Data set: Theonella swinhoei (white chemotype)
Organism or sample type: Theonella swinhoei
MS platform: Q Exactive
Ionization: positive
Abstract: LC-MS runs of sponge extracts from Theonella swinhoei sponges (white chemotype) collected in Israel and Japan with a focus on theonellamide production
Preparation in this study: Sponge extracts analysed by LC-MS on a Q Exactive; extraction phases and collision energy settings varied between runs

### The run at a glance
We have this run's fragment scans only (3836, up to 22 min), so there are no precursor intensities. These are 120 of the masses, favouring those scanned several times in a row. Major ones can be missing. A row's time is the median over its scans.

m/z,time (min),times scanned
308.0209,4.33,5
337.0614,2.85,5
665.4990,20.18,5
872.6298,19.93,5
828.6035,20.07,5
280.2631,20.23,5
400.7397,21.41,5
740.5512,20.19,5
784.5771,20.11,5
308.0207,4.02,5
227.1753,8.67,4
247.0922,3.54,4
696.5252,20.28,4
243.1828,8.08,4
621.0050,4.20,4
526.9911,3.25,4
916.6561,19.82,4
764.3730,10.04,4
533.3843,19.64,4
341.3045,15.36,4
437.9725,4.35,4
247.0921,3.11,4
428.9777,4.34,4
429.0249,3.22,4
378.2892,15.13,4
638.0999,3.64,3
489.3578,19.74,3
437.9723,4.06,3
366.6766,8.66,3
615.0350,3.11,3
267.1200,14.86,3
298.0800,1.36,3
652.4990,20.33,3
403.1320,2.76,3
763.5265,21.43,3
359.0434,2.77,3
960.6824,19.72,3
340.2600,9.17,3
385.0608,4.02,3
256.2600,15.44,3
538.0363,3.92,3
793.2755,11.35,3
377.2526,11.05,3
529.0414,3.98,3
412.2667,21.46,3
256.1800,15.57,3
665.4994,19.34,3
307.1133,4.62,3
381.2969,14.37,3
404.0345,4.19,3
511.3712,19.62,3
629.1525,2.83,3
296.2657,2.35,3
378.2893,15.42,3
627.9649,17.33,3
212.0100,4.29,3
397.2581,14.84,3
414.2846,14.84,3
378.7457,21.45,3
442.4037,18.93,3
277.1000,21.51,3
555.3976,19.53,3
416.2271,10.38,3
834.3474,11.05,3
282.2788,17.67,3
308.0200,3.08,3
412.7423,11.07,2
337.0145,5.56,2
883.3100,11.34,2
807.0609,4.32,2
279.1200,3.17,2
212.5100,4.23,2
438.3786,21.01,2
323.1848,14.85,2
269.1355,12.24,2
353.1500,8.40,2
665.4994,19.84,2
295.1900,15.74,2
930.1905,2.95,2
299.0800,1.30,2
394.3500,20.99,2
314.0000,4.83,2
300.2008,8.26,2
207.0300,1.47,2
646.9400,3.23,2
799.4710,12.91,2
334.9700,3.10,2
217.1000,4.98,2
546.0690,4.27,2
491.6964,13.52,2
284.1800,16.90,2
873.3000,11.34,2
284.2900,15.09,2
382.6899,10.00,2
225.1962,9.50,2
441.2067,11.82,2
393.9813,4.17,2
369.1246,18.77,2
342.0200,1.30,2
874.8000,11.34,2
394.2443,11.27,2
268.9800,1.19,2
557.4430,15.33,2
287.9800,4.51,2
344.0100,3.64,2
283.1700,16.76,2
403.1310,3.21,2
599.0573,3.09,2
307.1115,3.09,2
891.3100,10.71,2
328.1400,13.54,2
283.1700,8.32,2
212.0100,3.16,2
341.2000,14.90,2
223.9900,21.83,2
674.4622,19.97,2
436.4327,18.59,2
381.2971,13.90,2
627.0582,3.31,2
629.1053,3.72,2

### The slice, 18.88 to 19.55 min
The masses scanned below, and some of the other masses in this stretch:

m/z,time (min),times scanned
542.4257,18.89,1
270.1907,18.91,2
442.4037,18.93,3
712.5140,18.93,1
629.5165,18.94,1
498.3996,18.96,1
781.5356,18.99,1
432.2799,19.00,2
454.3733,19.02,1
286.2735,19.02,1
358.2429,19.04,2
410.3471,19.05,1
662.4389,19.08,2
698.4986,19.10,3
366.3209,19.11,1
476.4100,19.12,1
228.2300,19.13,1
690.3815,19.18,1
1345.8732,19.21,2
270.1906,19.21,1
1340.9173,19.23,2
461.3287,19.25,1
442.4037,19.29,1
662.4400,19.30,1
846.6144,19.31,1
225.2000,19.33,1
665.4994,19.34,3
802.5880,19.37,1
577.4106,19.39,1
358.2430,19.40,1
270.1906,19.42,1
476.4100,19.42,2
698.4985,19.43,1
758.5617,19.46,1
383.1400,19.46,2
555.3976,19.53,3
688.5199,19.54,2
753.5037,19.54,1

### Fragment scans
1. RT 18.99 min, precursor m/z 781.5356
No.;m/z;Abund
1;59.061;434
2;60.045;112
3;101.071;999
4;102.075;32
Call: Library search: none. Formula: undetermined. Low-mass fragments fit 101.071 C4H9N2O+, 60.045 C2H6NO+, 59.061 C2H7N2+.

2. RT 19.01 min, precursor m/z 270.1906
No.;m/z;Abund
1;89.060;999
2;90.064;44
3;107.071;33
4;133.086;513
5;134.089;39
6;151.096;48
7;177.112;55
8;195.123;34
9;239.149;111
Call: Tentatively 2,5,8,11,14-Pentaoxahexadecan-16-ol, COCCOCCOCCOCCOCCO or a related isomer (C11H24O6, [M+NH4]+). Class: Organooxygen compounds.
Assigned peaks: 177.112 C8H17O4+; 151.096 C6H15O4+; 133.086 C6H13O3+; 89.060 C4H9O2+
Candidates for C11H24O6 [M+NH4]+, with the chance of each: 2,5,8,11,14-Pentaoxahexadecan-16-ol, COCCOCCOCCOCCOCCO (41%); other (59%)

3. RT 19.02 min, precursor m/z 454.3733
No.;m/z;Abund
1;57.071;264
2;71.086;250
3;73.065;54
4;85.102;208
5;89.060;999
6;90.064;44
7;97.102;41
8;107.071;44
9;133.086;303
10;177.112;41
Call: Tentatively CCCCCCCCCCCOCCOCCOCCOCCOCCOCCO or a related isomer (C23H48O7, [M+NH4]+). Class: Organooxygen compounds.
Assigned peaks: 177.112 C8H17O4+; 133.086 C6H13O3+; 107.071 C4H11O3+; 97.102 C7H13+; 89.060 C4H9O2+; 85.102 C6H13+; 73.065 C4H9O+; 71.086 C5H11+; 57.071 C4H9+

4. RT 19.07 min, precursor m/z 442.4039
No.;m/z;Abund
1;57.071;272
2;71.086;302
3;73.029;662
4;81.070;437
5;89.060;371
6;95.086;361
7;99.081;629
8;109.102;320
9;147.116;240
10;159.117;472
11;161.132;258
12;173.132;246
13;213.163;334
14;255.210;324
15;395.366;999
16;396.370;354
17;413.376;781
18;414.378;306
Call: Best ion formula, uncertain: C30H52NO+. May be an in-source fragment.

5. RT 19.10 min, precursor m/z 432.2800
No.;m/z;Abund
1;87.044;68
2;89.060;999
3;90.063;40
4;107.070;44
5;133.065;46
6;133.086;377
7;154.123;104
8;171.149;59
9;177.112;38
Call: [M+NH4]+ of C18H38O10; probably Nonaethylene glycol, OCCOCCOCCOCCOCCOCCOCCOCCOCCO or a near isomer. Class: Organooxygen compounds.
Assigned peaks: 154.123 C9H16NO+; 133.086 C6H13O3+; 133.065 C9H9O+; 107.070 C4H11O3+; 89.060 C4H9O2+; 87.044 C4H7O2+
Candidates for C18H38O10 [M+NH4]+, with the chance of each: Nonaethylene glycol, OCCOCCOCCOCCOCCOCCOCCOCCOCCO (42%); other (58%)

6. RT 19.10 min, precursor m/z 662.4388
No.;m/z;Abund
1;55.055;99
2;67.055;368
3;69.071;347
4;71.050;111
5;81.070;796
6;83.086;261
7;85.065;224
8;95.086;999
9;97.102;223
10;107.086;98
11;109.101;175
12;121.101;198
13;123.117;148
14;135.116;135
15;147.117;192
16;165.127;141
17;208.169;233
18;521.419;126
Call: Best ion formula, uncertain: C34H65NO9P+.
Assigned peaks: 165.127 C11H17O+; 147.117 C11H15+; 135.116 C10H15+; 123.117 C9H15+; 121.101 C9H13+; 109.101 C8H13+; 107.086 C8H11+; 97.102 C7H13+; 95.086 C7H11+; 85.065 C5H9O+; 83.086 C6H11+; 81.070 C6H9+; 71.050 C4H7O+; 69.071 C5H9+; 67.055 C5H7+; 55.055 C4H7+

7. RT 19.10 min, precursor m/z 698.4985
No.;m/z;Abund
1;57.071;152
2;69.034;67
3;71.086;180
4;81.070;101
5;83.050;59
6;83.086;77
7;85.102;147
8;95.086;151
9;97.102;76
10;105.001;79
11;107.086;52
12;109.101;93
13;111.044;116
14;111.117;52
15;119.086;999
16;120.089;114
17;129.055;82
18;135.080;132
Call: Best ion formula, uncertain: C42H68NO7+.
Assigned peaks: 135.080 C9H11O+; 129.055 C6H9O3+; 119.086 C9H11+; 111.117 C8H15+; 111.044 C6H7O2+; 109.101 C8H13+; 107.086 C8H11+; 97.102 C7H13+; 95.086 C7H11+; 85.102 C6H13+; 83.086 C6H11+; 83.050 C5H7O+; 81.070 C6H9+; 71.086 C5H11+; 69.034 C4H5O+; 57.071 C4H9+
Candidates for C42H64O7 [M+NH4]+, with the chance of each: CCCCCCCCCCCCCCCCCC(=O)OCC(O)C1OC(c2ccc(C)c(C)c2)OC2COC(c3ccc(C)c(C)c3)OC21 (14%); other (86%)

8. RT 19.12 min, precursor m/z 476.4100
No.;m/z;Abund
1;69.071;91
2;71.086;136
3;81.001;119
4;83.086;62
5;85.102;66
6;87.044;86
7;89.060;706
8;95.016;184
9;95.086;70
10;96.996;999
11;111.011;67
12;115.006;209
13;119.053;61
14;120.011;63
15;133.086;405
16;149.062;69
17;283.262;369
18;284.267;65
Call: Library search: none. Formula: undetermined. Low-mass fragments fit 95.086 C7H11+, 89.060 C4H9O2+, 87.044 C4H7O2+, 85.102 C6H13+, 83.086 C6H11+, 71.086 C5H11+, 69.071 C5H9+.

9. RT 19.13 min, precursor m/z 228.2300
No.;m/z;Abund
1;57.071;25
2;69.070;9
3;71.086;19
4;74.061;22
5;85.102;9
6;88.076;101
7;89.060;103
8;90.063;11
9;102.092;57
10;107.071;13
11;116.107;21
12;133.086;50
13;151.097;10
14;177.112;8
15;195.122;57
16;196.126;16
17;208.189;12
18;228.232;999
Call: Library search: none. Formula: undetermined.

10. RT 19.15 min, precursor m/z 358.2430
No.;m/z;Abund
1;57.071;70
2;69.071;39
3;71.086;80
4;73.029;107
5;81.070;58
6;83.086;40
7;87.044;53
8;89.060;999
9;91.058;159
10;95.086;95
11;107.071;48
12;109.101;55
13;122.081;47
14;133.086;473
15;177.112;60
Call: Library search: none. Formula: undetermined. Low-mass fragments fit 133.086 C6H13O3+, 109.101 C8H13+, 95.086 C7H11+, 89.060 C4H9O2+, 87.044 C4H7O2+, 81.070 C6H9+, 73.029 C3H5O2+, 71.086 C5H11+.

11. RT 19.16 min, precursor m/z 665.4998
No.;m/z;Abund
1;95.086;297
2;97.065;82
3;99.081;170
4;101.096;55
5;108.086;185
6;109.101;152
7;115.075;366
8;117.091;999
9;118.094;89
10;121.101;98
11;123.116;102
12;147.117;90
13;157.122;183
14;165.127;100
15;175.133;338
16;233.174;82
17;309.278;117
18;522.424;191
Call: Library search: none. Formula: undetermined. Low-mass fragments fit 117.091 C6H13O2+, 115.075 C6H11O2+, 109.101 C8H13+, 101.096 C6H13O+, 99.081 C6H11O+, 97.065 C6H9O+, 95.086 C7H11+.

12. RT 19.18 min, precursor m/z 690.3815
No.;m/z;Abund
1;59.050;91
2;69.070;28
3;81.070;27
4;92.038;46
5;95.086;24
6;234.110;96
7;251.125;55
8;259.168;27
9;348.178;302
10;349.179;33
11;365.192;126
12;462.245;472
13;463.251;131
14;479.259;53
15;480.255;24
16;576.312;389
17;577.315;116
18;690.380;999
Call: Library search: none. Formula: undetermined. Low-mass fragments fit 95.086 C7H11+, 81.070 C6H9+, 69.070 C5H9+, 59.050 C3H7O+.

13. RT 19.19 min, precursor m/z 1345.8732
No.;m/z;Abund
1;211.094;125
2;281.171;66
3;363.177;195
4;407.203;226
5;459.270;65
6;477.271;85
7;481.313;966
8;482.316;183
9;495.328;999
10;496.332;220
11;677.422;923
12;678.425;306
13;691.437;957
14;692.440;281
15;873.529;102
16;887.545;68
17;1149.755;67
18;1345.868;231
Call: Ion C73H126NaO20+, likely [M+Na]+ of C73H126O20; structure open.

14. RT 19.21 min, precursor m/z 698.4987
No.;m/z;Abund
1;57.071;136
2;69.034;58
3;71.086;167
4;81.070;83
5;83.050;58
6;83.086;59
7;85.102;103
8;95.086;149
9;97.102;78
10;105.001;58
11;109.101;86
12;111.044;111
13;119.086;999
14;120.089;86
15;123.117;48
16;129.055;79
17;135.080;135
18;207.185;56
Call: Best ion formula, uncertain: C42H68NO7+.
Assigned peaks: 135.080 C9H11O+; 129.055 C6H9O3+; 123.117 C9H15+; 119.086 C9H11+; 111.044 C6H7O2+; 109.101 C8H13+; 97.102 C7H13+; 95.086 C7H11+; 85.102 C6H13+; 83.086 C6H11+; 83.050 C5H7O+; 81.070 C6H9+; 71.086 C5H11+; 69.034 C4H5O+; 57.071 C4H9+
Candidates for C42H64O7 [M+NH4]+, with the chance of each: CCCCCCCCCCCCCCCCCC(=O)OCC(O)C1OC(c2ccc(C)c(C)c2)OC2COC(c3ccc(C)c(C)c3)OC21 (14%); other (86%)

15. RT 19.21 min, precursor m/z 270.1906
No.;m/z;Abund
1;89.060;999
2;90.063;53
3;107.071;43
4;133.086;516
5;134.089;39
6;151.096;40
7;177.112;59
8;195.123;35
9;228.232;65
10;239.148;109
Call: Tentatively 2,5,8,11,14-Pentaoxahexadecan-16-ol, COCCOCCOCCOCCOCCO or a related isomer (C11H24O6, [M+NH4]+). Class: Organooxygen compounds.
Assigned peaks: 177.112 C8H17O4+; 151.096 C6H15O4+; 133.086 C6H13O3+; 107.071 C4H11O3+; 89.060 C4H9O2+
Candidates for C11H24O6 [M+NH4]+, with the chance of each: 2,5,8,11,14-Pentaoxahexadecan-16-ol, COCCOCCOCCOCCOCCO (41%); other (59%)

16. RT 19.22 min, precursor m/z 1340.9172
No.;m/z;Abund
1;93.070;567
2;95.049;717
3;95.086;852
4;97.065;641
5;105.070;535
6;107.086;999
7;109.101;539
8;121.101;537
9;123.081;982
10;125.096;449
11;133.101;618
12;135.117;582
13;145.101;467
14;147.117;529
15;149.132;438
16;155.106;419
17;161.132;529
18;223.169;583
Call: Appears at about the same time as scan 13, and the two masses fit one molecule, C73H126O20, as [M+Na]+ there and [M+NH4]+ here. The ion is then C73H130NO20+.
Assigned peaks: 161.132 C12H17+; 155.106 C9H15O2+; 149.132 C11H17+; 147.117 C11H15+; 145.101 C11H13+; 135.117 C10H15+; 133.101 C10H13+; 125.096 C8H13O+; 123.081 C8H11O+; 121.101 C9H13+; 109.101 C8H13+; 107.086 C8H11+; 105.070 C8H9+; 97.065 C6H9O+; 95.086 C7H11+; 95.049 C6H7O+; 93.070 C7H9+

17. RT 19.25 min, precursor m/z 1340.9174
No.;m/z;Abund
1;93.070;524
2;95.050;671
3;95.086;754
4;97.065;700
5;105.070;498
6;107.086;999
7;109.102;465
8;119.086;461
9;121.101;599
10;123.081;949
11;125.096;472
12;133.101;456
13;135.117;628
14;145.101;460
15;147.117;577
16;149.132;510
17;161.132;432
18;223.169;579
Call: Elutes with scan 13, and together they fit one molecule, C73H126O20, as [M+Na]+ there and [M+NH4]+ here. That would make the ion C73H130NO20+.
Assigned peaks: 161.132 C12H17+; 149.132 C11H17+; 147.117 C11H15+; 145.101 C11H13+; 135.117 C10H15+; 133.101 C10H13+; 125.096 C8H13O+; 123.081 C8H11O+; 121.101 C9H13+; 119.086 C9H11+; 109.102 C8H13+; 107.086 C8H11+; 105.070 C8H9+; 97.065 C6H9O+; 95.086 C7H11+; 95.050 C6H7O+; 93.070 C7H9+

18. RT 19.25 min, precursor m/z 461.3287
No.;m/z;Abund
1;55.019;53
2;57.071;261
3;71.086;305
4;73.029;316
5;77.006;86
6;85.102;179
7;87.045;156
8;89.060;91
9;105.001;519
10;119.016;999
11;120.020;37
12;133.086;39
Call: Best ion formula, uncertain: C25H49O5S+.
Assigned peaks: 119.016 C4H7O2S+; 105.001 C3H5O2S+; 87.045 C4H7O2+; 85.102 C6H13+; 77.006 C2H5OS+; 73.029 C3H5O2+; 71.086 C5H11+; 57.071 C4H9+; 55.019 C3H3O+

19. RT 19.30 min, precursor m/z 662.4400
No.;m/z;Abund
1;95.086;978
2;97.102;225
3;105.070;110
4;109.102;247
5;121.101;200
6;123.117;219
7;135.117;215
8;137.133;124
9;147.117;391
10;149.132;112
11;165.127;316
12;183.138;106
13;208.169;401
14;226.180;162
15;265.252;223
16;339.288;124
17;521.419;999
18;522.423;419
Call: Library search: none. Formula: undetermined. Low-mass fragments fit 137.133 C10H17+, 135.117 C10H15+, 123.117 C9H15+, 121.101 C9H13+, 109.102 C8H13+, 105.070 C8H9+, 97.102 C7H13+, 95.086 C7H11+.

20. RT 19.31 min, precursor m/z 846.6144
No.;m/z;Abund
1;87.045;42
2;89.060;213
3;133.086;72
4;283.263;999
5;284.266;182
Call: Best ion formula, uncertain: C42H88NO15+.

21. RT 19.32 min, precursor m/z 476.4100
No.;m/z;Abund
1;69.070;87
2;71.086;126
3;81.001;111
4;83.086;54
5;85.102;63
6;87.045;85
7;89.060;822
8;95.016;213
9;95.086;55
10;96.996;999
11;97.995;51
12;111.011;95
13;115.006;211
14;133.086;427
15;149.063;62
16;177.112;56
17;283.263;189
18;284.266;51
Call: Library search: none. Formula: undetermined. Low-mass fragments fit 95.086 C7H11+, 89.060 C4H9O2+, 87.045 C4H7O2+, 85.102 C6H13+, 83.086 C6H11+, 71.086 C5H11+, 69.070 C5H9+.

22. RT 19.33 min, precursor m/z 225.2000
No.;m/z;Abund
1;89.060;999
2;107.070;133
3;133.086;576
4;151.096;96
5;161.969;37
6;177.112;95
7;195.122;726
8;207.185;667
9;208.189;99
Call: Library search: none. Formula: undetermined.

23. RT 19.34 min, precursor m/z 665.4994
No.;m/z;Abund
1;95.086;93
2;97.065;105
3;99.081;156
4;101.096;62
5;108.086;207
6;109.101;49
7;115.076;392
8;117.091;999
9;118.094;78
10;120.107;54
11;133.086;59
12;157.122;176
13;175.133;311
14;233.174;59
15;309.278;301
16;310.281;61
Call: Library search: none. Formula: undetermined. Low-mass fragments fit 117.091 C6H13O2+, 115.076 C6H11O2+, 101.096 C6H13O+, 99.081 C6H11O+, 97.065 C6H9O+, 95.086 C7H11+.

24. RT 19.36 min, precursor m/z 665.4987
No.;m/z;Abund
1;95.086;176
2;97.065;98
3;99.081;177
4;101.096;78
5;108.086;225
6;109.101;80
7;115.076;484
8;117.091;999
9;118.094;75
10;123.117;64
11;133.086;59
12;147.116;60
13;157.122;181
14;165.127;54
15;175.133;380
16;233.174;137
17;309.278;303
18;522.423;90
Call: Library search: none. Formula: undetermined. Low-mass fragments fit 117.091 C6H13O2+, 115.076 C6H11O2+, 109.101 C8H13+, 101.096 C6H13O+, 99.081 C6H11O+, 97.065 C6H9O+, 95.086 C7H11+.

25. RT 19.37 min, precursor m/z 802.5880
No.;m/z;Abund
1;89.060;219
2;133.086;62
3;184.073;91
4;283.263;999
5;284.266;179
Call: The ion is C40H84NO14+.

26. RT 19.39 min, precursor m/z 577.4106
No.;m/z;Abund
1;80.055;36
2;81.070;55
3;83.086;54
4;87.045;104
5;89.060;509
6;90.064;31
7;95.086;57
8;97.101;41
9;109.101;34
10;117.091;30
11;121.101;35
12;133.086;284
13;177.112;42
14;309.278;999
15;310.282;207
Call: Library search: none. Formula: undetermined. Low-mass fragments fit 133.086 C6H13O3+, 95.086 C7H11+, 89.060 C4H9O2+, 87.045 C4H7O2+, 83.086 C6H11+, 81.070 C6H9+.

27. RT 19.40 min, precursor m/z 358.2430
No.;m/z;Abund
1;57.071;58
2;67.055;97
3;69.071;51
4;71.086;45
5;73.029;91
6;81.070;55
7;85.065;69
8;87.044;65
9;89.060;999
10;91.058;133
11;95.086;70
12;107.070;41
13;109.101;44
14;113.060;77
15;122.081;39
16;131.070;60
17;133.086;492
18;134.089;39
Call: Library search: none. Formula: undetermined. Low-mass fragments fit 113.060 C6H9O2+, 95.086 C7H11+, 89.060 C4H9O2+, 87.044 C4H7O2+, 85.065 C5H9O+, 81.070 C6H9+, 73.029 C3H5O2+, 69.071 C5H9+, 67.055 C5H7+.

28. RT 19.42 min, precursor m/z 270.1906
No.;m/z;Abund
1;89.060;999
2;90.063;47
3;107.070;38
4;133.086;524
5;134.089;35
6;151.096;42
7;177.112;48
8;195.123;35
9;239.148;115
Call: Tentatively 2,5,8,11,14-Pentaoxahexadecan-16-ol, COCCOCCOCCOCCOCCO or a related isomer (C11H24O6, [M+NH4]+). Class: Organooxygen compounds.
Assigned peaks: 177.112 C8H17O4+; 151.096 C6H15O4+; 133.086 C6H13O3+; 89.060 C4H9O2+
Candidates for C11H24O6 [M+NH4]+, with the chance of each: 2,5,8,11,14-Pentaoxahexadecan-16-ol, COCCOCCOCCOCCOCCO (41%); other (59%)

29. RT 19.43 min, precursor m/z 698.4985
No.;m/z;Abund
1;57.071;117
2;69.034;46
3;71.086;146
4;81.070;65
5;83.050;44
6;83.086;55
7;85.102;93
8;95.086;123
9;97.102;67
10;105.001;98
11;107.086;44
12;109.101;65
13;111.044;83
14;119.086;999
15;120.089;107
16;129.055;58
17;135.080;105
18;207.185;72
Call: Best ion formula, uncertain: C42H68NO7+.
Assigned peaks: 135.080 C9H11O+; 129.055 C6H9O3+; 119.086 C9H11+; 111.044 C6H7O2+; 109.101 C8H13+; 107.086 C8H11+; 97.102 C7H13+; 95.086 C7H11+; 85.102 C6H13+; 83.086 C6H11+; 83.050 C5H7O+; 81.070 C6H9+; 71.086 C5H11+; 69.034 C4H5O+; 57.071 C4H9+
Candidates for C42H64O7 [M+NH4]+, with the chance of each: CCCCCCCCCCCCCCCCCC(=O)OCC(O)C1OC(c2ccc(C)c(C)c2)OC2COC(c3ccc(C)c(C)c3)OC21 (14%); other (86%)

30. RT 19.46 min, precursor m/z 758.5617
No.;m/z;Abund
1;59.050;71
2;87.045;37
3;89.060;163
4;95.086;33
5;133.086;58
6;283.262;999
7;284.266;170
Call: The ion is C38H80NO13+.

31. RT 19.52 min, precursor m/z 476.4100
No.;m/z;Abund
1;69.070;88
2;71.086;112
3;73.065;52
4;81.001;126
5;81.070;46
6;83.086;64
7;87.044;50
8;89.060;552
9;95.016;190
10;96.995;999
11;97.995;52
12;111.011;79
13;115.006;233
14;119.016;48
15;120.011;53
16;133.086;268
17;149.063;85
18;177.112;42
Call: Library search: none. Formula: undetermined. Low-mass fragments fit 89.060 C4H9O2+, 87.044 C4H7O2+, 83.086 C6H11+, 73.065 C4H9O+, 71.086 C5H11+, 69.070 C5H9+.

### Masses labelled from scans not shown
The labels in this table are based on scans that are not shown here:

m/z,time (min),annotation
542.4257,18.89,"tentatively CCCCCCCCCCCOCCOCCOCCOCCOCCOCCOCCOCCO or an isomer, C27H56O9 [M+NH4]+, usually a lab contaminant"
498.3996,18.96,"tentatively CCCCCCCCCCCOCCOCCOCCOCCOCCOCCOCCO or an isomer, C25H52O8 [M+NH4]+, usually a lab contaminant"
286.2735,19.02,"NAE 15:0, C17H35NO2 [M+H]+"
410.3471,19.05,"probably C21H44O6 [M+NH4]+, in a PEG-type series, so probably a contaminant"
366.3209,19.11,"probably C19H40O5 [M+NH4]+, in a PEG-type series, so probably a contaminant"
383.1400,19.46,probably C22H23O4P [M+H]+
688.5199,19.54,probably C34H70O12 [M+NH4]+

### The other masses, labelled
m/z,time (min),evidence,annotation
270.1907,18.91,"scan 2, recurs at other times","tentatively 2,5,8,11,14-Pentaoxahexadecan-16-ol or an isomer, C11H24O6 [M+NH4]+, usually a lab contaminant (perhaps background, or a peak's tail)"
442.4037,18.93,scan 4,tentatively C30H52NO+
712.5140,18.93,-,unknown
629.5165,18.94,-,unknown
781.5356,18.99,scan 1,unknown
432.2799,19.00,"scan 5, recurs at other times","likely Nonaethylene glycol or an isomer, C18H38O10 [M+NH4]+, usually a lab contaminant (perhaps background, or a peak's tail)"
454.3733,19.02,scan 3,"tentatively CCCCCCCCCCCOCCOCCOCCOCCOCCOCCO or an isomer, C23H48O7 [M+NH4]+, usually a lab contaminant"
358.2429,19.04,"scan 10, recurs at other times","unknown (perhaps background, or a peak's tail)"
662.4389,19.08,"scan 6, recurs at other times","tentatively C34H65NO9P+ (perhaps background, or a peak's tail)"
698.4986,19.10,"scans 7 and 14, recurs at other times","tentatively C42H68NO7+ (perhaps background, or a peak's tail)"
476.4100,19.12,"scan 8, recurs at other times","unknown (perhaps background, or a peak's tail)"
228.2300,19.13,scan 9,unknown
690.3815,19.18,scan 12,unknown
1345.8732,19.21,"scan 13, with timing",probably [M+Na]+ of the molecule that gives 1340.9173 (C73H126O20)
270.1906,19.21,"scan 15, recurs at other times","tentatively 2,5,8,11,14-Pentaoxahexadecan-16-ol or an isomer, C11H24O6 [M+NH4]+, usually a lab contaminant (perhaps background, or a peak's tail)"
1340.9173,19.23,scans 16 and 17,probably C73H126O20 [M+NH4]+
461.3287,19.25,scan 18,tentatively C25H49O5S+
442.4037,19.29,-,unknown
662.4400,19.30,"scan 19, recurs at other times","unknown (perhaps background, or a peak's tail)"
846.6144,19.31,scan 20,tentatively C42H88NO15+
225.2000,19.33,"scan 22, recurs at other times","unknown (perhaps background, or a peak's tail)"
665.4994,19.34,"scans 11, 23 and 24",unknown
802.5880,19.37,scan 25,probably C40H84NO14+
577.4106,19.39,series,"probably a PEG-type polymer or detergent, in a series 44.026 Da apart in neutral mass"
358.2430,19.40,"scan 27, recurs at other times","unknown (perhaps background, or a peak's tail)"
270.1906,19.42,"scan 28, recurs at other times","tentatively 2,5,8,11,14-Pentaoxahexadecan-16-ol or an isomer, C11H24O6 [M+NH4]+, usually a lab contaminant (perhaps background, or a peak's tail)"
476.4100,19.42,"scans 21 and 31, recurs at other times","unknown (perhaps background, or a peak's tail)"
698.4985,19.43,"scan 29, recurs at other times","tentatively C42H68NO7+ (perhaps background, or a peak's tail)"
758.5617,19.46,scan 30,probably C38H80NO13+
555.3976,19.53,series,"probably a PEG-type polymer or detergent, in a series 44.026 Da apart in neutral mass"
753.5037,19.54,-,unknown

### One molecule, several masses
- At 19.23 min, 2 masses probably come from one molecule, C73H126O20: 1340.9173 [M+NH4]+ and 1345.8732 [M+Na]+.